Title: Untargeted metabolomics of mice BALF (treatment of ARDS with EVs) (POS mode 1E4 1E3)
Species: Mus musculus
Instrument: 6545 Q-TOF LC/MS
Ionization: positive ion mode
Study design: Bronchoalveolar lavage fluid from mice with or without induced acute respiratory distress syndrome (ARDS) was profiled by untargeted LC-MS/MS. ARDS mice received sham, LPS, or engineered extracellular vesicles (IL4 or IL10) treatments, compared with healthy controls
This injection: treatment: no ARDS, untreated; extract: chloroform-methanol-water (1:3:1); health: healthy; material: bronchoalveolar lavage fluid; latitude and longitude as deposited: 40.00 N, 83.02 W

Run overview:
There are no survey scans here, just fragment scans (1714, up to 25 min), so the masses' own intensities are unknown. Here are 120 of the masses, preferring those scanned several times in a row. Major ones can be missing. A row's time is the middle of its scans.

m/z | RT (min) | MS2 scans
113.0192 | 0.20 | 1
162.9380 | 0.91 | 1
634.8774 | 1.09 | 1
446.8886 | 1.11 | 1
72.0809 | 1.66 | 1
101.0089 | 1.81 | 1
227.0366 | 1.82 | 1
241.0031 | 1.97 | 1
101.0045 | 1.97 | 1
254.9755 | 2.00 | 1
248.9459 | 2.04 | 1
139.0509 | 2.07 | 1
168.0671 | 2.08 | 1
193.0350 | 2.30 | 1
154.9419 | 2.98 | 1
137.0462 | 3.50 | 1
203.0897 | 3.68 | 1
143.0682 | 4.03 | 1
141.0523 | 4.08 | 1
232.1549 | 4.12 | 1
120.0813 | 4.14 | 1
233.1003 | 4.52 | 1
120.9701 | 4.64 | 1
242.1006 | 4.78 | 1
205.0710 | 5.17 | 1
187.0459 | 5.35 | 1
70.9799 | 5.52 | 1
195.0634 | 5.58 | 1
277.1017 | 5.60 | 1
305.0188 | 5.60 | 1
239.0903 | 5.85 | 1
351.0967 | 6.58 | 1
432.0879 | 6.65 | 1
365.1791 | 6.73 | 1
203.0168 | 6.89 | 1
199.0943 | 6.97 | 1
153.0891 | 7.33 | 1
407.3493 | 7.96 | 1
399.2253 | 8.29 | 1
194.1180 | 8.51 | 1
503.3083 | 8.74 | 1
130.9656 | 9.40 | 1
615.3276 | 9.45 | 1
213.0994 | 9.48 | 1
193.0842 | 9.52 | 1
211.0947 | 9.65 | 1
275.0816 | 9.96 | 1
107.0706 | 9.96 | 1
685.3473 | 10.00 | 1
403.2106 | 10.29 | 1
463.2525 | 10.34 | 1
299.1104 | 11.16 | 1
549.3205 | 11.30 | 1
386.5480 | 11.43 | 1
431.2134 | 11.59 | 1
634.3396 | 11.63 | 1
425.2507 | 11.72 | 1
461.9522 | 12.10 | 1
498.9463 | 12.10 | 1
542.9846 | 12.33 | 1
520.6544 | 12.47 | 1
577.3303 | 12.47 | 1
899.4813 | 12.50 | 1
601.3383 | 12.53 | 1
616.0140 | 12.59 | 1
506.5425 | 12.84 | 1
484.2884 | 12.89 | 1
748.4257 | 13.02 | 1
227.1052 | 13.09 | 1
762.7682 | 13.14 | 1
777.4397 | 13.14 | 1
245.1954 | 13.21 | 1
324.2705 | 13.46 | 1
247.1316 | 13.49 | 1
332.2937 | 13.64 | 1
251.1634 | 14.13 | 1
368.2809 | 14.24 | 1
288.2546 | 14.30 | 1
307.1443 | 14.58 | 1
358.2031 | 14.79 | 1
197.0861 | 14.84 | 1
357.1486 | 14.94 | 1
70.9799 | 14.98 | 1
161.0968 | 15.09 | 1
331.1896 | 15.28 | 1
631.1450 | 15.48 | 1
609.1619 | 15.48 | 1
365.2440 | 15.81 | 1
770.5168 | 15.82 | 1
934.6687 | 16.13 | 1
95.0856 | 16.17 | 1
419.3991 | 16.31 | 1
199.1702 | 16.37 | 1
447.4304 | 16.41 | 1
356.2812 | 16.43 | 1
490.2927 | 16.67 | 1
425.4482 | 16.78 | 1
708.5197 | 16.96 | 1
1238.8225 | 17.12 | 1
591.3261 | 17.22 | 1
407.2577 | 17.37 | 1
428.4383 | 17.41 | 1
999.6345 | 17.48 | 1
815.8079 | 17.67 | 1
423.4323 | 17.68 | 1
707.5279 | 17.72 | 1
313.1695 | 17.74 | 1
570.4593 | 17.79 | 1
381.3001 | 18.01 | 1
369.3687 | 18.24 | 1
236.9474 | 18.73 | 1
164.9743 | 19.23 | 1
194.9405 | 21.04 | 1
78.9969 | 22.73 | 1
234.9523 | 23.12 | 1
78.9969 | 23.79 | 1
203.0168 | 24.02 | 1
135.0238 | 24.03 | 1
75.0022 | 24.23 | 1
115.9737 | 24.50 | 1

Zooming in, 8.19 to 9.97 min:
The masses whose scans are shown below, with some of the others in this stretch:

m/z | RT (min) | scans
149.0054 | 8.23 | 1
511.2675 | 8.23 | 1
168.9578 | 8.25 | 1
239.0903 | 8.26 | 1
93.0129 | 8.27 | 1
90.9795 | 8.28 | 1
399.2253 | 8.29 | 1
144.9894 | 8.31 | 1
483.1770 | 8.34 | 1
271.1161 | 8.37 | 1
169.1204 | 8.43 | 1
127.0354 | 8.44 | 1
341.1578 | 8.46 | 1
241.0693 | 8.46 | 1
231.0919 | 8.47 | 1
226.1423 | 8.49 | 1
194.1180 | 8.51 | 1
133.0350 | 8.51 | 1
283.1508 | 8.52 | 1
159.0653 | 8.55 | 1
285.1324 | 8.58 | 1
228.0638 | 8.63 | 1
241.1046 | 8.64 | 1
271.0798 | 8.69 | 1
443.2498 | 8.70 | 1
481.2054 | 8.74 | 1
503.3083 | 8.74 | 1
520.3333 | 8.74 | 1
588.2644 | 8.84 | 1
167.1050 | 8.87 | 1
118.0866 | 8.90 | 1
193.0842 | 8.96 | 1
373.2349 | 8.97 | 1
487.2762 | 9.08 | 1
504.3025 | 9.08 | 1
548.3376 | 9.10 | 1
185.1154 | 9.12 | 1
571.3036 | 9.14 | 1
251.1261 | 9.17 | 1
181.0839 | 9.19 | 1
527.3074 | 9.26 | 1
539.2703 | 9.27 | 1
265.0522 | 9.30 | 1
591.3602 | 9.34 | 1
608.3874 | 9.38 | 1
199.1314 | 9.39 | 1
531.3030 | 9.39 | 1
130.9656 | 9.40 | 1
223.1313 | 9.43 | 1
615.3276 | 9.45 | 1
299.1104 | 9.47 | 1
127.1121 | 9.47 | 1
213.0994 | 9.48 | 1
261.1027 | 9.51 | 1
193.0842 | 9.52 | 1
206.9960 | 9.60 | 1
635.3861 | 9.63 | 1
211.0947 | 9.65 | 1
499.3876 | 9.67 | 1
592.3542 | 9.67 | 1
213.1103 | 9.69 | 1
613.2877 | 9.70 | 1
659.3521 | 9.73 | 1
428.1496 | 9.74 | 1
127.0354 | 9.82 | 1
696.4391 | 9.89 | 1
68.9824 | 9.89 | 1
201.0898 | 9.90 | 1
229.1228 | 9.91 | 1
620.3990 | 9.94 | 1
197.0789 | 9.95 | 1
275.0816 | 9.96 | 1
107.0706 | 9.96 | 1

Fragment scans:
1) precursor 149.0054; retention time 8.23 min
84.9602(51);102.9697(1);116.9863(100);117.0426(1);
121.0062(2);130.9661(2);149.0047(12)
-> Likely inorganic or metal-containing ion. Confidence 0.80.

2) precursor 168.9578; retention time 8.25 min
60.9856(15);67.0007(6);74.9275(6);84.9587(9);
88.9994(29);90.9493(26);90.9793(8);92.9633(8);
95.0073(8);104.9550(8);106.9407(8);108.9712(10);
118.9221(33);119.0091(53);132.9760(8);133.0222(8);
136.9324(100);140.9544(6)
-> Likely inorganic or metal-containing ion. Confidence 0.80.

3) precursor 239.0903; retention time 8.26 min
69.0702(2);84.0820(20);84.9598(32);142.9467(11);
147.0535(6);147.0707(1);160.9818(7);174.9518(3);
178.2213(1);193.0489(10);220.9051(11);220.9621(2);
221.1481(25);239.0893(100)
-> Mass differences fit C2H6O to 193.0489.

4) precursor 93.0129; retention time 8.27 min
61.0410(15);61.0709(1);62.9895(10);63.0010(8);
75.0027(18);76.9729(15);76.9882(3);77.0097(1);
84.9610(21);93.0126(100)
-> Mass differences fit H2O to 75.0027, CH2O to 63.0010.

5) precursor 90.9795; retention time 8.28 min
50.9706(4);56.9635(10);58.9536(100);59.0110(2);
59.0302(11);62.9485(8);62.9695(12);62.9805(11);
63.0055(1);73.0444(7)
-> Likely inorganic or metal-containing ion. Confidence 0.80.

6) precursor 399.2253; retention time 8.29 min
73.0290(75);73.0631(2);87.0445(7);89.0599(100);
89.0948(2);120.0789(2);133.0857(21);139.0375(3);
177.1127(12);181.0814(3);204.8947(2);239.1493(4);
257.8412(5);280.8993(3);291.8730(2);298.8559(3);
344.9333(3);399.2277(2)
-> Likely formula C17H34O10 ([M+H]+, ion C17H35O10+). Confidence 0.91.
Assigned peaks:
- 73.0290 C3H5O2+
- 87.0445 C4H7O2+
- 89.0599 C4H9O2+
- 133.0857 C6H13O3+
- 177.1127 C8H17O4+
- 239.1493 C10H23O6+
- 399.2277 C17H35O10+ (precursor)
Chance of each structure for C17H34O10 [M+H]+:
- O=COCCOCCOCCOCCOCCOCCOCCOCCO (in silico), p=0.17
- O=C(O)CCOCCOCCOCCOCCOCCOCCOCCO, p=0.15
- none of these, p=0.68

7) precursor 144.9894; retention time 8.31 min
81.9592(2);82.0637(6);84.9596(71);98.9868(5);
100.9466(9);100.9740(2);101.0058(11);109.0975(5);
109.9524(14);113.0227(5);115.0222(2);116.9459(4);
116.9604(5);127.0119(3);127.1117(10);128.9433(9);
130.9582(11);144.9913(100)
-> Likely inorganic or metal-containing ion. This scan alone may not settle the call. Confidence 0.71.

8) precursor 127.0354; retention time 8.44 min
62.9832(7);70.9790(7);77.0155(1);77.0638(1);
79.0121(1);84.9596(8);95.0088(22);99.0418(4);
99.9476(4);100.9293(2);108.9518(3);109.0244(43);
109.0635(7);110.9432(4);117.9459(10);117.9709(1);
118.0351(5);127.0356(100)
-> Likely magnesium adduct ion: MgC3H7N2O2+. This scan alone may not settle the call. Confidence 0.52.

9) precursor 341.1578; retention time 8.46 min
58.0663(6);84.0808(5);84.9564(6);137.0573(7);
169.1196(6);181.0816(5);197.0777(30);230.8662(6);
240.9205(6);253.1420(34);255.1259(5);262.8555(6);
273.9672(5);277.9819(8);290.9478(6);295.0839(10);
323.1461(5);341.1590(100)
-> Mass differences fit H2O to 323.1461.

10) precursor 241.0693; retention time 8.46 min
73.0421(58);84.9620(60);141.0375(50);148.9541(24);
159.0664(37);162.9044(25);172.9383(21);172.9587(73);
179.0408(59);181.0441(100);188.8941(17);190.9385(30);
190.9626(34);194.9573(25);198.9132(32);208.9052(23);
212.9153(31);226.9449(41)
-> Ion formula probably C9H14NaO6+. Some main peaks are unassigned, so the spectrum may be mixed.

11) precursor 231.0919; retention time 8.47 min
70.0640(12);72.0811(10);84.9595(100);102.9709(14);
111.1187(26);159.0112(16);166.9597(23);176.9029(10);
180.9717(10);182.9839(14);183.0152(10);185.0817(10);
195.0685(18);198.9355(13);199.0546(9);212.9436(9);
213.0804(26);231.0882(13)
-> Mass differences fit H2O to 213.0804.

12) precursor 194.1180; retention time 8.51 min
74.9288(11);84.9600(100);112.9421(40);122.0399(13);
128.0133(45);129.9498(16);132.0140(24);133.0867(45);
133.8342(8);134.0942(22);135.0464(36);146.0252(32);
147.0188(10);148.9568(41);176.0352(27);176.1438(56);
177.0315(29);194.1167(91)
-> Ion formula probably C11H16NO2+. Some main peaks are unassigned, so the spectrum may be mixed.

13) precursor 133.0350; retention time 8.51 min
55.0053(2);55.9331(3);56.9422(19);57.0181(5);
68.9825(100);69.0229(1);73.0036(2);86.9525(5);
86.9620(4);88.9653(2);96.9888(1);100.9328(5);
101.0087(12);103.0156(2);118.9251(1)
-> Likely magnesium adduct ion: MgC3H9O4+. Confidence 0.74.

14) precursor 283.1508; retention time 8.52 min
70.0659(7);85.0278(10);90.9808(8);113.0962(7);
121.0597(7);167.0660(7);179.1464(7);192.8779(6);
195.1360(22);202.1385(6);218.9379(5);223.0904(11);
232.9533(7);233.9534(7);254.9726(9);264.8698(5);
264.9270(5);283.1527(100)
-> Unknown.

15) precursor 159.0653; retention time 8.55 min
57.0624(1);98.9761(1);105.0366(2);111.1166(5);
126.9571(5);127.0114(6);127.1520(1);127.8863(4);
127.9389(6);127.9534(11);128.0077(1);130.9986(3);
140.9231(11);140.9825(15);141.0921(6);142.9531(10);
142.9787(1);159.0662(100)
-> Ion formula probably C7H11O4+. This scan alone may not settle the call.

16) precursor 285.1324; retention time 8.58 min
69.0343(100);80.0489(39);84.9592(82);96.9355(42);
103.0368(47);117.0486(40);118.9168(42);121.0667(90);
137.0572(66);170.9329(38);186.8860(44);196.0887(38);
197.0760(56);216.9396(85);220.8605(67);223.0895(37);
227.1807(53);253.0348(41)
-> Ion formula probably C14H21O6+. This scan alone may not settle the call. Some main peaks are unassigned, so the spectrum may be mixed.

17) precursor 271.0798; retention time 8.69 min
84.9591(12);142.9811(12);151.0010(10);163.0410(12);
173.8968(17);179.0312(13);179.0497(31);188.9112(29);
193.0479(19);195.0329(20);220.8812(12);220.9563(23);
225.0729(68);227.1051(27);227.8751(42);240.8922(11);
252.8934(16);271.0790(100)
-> Mass differences fit CH2O2 to 225.0729.

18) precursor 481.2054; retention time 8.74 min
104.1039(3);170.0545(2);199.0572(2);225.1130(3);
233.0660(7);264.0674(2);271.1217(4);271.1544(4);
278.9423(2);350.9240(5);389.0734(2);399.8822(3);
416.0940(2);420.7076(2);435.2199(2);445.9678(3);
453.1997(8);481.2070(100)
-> Ion formula probably C19H38KO11+. This ion alone may not settle the call.

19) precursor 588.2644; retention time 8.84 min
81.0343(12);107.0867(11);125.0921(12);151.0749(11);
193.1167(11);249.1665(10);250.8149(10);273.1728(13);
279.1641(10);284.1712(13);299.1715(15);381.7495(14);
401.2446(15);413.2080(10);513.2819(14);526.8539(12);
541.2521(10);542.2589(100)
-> Mass differences fit CH2O2 to 542.2589.

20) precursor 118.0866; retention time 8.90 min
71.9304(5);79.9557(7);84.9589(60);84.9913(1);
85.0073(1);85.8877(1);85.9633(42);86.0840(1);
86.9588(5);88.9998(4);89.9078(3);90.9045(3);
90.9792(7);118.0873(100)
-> Likely inorganic or metal-containing ion. Confidence 0.80.

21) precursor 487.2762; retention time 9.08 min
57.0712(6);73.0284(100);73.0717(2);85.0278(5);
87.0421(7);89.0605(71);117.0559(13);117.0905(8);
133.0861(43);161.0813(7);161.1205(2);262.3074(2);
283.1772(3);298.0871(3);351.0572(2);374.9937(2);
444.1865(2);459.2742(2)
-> Composition C21H43O12+; not identified further. This ion alone may not settle the call. Confidence 0.93.
Assigned peaks:
- 73.0284 C3H5O2+
- 85.0278 C4H5O2+
- 89.0605 C4H9O2+
- 117.0559 C5H9O3+
- 117.0905 C6H13O2+
- 133.0861 C6H13O3+
- 161.0813 C7H13O4+

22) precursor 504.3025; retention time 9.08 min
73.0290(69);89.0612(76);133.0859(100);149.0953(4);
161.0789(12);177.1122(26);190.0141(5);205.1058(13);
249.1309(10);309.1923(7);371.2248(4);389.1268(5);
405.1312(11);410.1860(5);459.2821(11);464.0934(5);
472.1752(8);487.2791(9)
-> Likely formula C21H42O12 ([M+NH4]+, ion C21H46NO12+). Confidence 0.90.
Assigned peaks:
- 73.0290 C3H5O2+
- 133.0859 C6H13O3+
- 177.1122 C8H17O4+
- 309.1923 C14H29O7+
- 459.2821 C20H43O11+
- 487.2791 C21H43O12+

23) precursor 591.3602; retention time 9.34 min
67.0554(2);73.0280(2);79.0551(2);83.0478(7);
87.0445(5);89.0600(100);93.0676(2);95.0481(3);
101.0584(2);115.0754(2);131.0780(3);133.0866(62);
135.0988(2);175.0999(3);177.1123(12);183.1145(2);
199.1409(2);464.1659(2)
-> C26H54O14, [M+H]+: HO-PEG13-OH or an isomer (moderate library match). C(COCCO)OCCOCCOCCOCCOCCOCCOCCOCCOCCOCCOCCO.
Assigned peaks:
- 87.0445 C4H7O2+
- 89.0600 C4H9O2+
- 133.0866 C6H13O3+
- 177.1123 C8H17O4+

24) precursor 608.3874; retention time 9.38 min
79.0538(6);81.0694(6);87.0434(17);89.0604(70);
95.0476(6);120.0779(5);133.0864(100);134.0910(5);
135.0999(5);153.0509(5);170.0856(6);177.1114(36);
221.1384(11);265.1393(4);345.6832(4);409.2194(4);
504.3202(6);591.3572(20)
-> Comes out with scan 23, and the two masses fit one molecule, C26H54O14, as [M+H]+ there and [M+NH4]+ here. C26H54O14, seen as [M+NH4]+; assigned to HO-PEG13-OH, OCCOCCOCCOCCOCCOCCOCCOCCOCCOCCOCCOCCOCCO. Confidence 0.91.
Assigned peaks:
- 79.0538 C6H7+
- 81.0694 C6H9+
- 87.0434 C4H7O2+
- 89.0604 C4H9O2+ (*CCOCCO)
- 133.0864 C6H13O3+ (*CCOCCOCCO)
- 177.1114 C8H17O4+ (*CCOCCOCCOCCO)
- 221.1384 C10H21O5+ (*CCOCCOCCOCCOCCO)
- 504.3202 C25H46NO9+
- 591.3572 C26H55O14+
Chance of each structure for C26H54O14 [M+NH4]+:
- HO-PEG13-OH, OCCOCCOCCOCCOCCOCCOCCOCCOCCOCCOCCOCCOCCO, p=0.91
- none of these, p=0.09

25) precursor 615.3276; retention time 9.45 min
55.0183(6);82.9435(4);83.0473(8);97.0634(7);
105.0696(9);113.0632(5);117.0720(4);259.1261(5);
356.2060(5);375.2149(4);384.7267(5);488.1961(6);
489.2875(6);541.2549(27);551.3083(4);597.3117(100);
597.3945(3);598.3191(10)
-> Not annotated.

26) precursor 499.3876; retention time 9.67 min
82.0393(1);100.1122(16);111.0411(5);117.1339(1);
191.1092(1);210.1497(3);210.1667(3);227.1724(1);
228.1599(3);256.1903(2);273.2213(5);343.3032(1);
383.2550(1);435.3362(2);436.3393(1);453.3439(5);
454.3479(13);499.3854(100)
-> Mass differences fit C2H6O to 453.3439.

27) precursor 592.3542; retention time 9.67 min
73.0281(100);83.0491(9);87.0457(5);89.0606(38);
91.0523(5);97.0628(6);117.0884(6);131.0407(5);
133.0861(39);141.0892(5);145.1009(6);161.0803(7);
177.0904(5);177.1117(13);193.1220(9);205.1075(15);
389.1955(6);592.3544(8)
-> Ion formula probably C25H54NO14+. This ion alone may not settle the call. Confidence 0.58.
Assigned peaks:
- 73.0281 C3H5O2+
- 83.0491 C5H7O+
- 89.0606 C4H9O2+
- 133.0861 C6H13O3+
- 145.1009 C11H13+
- 161.0803 C7H13O4+
- 177.0904 C11H13O2+
- 177.1117 C8H17O4+
- 193.1220 C12H17O2+
- 205.1075 C9H17O5+
- 592.3544 C25H54NO14+ (precursor)

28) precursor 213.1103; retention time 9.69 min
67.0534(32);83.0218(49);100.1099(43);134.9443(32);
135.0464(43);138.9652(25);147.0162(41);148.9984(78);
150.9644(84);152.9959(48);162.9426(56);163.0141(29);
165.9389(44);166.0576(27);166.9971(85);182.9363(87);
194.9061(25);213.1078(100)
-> Not annotated.

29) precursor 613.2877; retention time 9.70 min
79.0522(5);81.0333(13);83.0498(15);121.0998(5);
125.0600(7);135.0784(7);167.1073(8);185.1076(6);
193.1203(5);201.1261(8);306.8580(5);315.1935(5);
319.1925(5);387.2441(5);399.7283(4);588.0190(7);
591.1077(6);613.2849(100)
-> Ion formula probably C30H45O13+.

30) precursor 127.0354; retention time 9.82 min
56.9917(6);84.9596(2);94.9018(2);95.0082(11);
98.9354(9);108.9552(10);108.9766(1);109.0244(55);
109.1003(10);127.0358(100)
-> Mass differences fit H2O to 109.0244, CH4O to 95.0082.

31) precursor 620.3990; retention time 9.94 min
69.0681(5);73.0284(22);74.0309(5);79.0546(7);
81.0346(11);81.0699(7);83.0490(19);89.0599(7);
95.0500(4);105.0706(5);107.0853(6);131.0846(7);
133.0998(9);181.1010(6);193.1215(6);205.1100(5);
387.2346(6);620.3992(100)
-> Tentative formulas, best first: C38H54NO6+ 0.14.

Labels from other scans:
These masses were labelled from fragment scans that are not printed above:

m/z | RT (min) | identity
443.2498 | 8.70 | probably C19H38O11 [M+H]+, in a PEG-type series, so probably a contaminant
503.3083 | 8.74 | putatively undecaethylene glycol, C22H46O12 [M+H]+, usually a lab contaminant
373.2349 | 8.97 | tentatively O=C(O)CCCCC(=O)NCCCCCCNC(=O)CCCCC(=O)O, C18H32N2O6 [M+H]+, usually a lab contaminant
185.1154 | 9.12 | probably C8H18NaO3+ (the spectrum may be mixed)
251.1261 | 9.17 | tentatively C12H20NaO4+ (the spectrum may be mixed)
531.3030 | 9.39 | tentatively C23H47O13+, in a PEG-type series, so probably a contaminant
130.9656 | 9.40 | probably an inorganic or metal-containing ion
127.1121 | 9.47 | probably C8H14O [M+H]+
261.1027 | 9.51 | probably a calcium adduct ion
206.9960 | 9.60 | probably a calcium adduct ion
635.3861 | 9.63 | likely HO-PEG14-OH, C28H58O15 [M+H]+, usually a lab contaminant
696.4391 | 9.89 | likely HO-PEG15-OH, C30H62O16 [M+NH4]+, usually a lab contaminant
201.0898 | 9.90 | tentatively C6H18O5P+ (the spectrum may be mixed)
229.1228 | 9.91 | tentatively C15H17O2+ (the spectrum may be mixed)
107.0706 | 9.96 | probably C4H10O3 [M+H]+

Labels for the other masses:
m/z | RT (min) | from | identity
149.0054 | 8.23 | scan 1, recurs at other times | probably an inorganic or metal-containing ion (perhaps background, or a peak's tail)
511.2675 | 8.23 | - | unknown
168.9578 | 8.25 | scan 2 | probably an inorganic or metal-containing ion
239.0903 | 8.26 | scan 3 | unknown
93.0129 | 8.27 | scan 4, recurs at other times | unknown (perhaps background, or a peak's tail)
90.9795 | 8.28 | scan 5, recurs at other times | probably an inorganic or metal-containing ion (perhaps background, or a peak's tail)
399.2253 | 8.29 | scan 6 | probably C17H34O10 [M+H]+, in a PEG-type series, so probably a contaminant
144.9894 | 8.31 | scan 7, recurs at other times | probably an inorganic or metal-containing ion (perhaps background, or a peak's tail)
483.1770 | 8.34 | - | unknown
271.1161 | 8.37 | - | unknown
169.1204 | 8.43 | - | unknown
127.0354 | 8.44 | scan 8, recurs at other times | probably a magnesium adduct ion (perhaps background, or a peak's tail)
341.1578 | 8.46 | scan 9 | unknown
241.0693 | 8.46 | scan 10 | tentatively C9H14NaO6+ (the spectrum may be mixed)
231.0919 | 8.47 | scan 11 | unknown
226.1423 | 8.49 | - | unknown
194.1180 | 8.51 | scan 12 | tentatively C11H16NO2+ (the spectrum may be mixed)
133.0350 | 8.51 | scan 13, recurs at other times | probably a magnesium adduct ion (perhaps background, or a peak's tail)
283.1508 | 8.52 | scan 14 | unknown
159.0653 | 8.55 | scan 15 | tentatively C7H11O4+
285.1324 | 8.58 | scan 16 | tentatively C14H21O6+ (the spectrum may be mixed)
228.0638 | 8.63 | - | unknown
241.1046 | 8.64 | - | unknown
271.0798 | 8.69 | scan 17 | unknown
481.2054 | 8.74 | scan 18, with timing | probably [M+K]+ of the molecule that gives 443.2498 (C19H38O11), in a PEG-type series, so probably a contaminant
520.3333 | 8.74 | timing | probably [M+NH4]+ of the molecule that gives 503.3083 (putatively undecaethylene glycol), usually a lab contaminant
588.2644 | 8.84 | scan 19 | unknown
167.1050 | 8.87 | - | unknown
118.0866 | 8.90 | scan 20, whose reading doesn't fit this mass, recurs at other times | unknown (perhaps background, or a peak's tail)
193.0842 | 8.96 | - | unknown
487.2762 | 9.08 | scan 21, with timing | probably [M+H]+ of the molecule that gives 504.3025 (C21H42O12)
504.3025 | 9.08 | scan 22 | probably C21H42O12 [M+NH4]+
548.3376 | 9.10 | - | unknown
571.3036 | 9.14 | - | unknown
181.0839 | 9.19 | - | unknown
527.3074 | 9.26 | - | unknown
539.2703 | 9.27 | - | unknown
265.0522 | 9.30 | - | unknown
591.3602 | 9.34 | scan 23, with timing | probably [M+H]+ of the molecule that gives 608.3874 (HO-PEG13-OH), usually a lab contaminant
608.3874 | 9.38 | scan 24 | HO-PEG13-OH, C26H54O14 [M+NH4]+, usually a lab contaminant
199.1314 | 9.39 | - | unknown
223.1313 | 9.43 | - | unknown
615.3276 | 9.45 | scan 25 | unknown
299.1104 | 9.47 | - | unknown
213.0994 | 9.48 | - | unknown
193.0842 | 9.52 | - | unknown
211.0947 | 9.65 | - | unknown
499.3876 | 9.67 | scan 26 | unknown
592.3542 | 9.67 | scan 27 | tentatively C25H54NO14+
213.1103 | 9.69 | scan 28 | unknown
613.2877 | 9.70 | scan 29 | tentatively C30H45O13+
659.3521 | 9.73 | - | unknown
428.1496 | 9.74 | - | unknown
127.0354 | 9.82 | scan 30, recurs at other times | unknown (perhaps background, or a peak's tail)
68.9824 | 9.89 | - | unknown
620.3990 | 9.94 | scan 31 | unknown
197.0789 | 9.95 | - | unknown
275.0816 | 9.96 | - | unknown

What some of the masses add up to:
- At 8.70 min, 2 masses probably come from one molecule, C19H38O11, in a PEG-type series, so probably a contaminant: 443.2498 [M+H]+ and 481.2054 [M+K]+.
- At 8.74 min, 2 masses probably come from one molecule, putatively undecaethylene glycol (C22H46O12), usually a lab contaminant: 503.3083 [M+H]+ and 520.3333 [M+NH4]+.
- At 9.08 min, 2 masses probably come from one molecule, C21H42O12: 504.3025 [M+NH4]+ and 487.2762 [M+H]+.
- At 9.38 min, 2 masses probably come from one molecule, HO-PEG13-OH (C26H54O14), usually a lab contaminant: 608.3874 [M+NH4]+ and 591.3602 [M+H]+.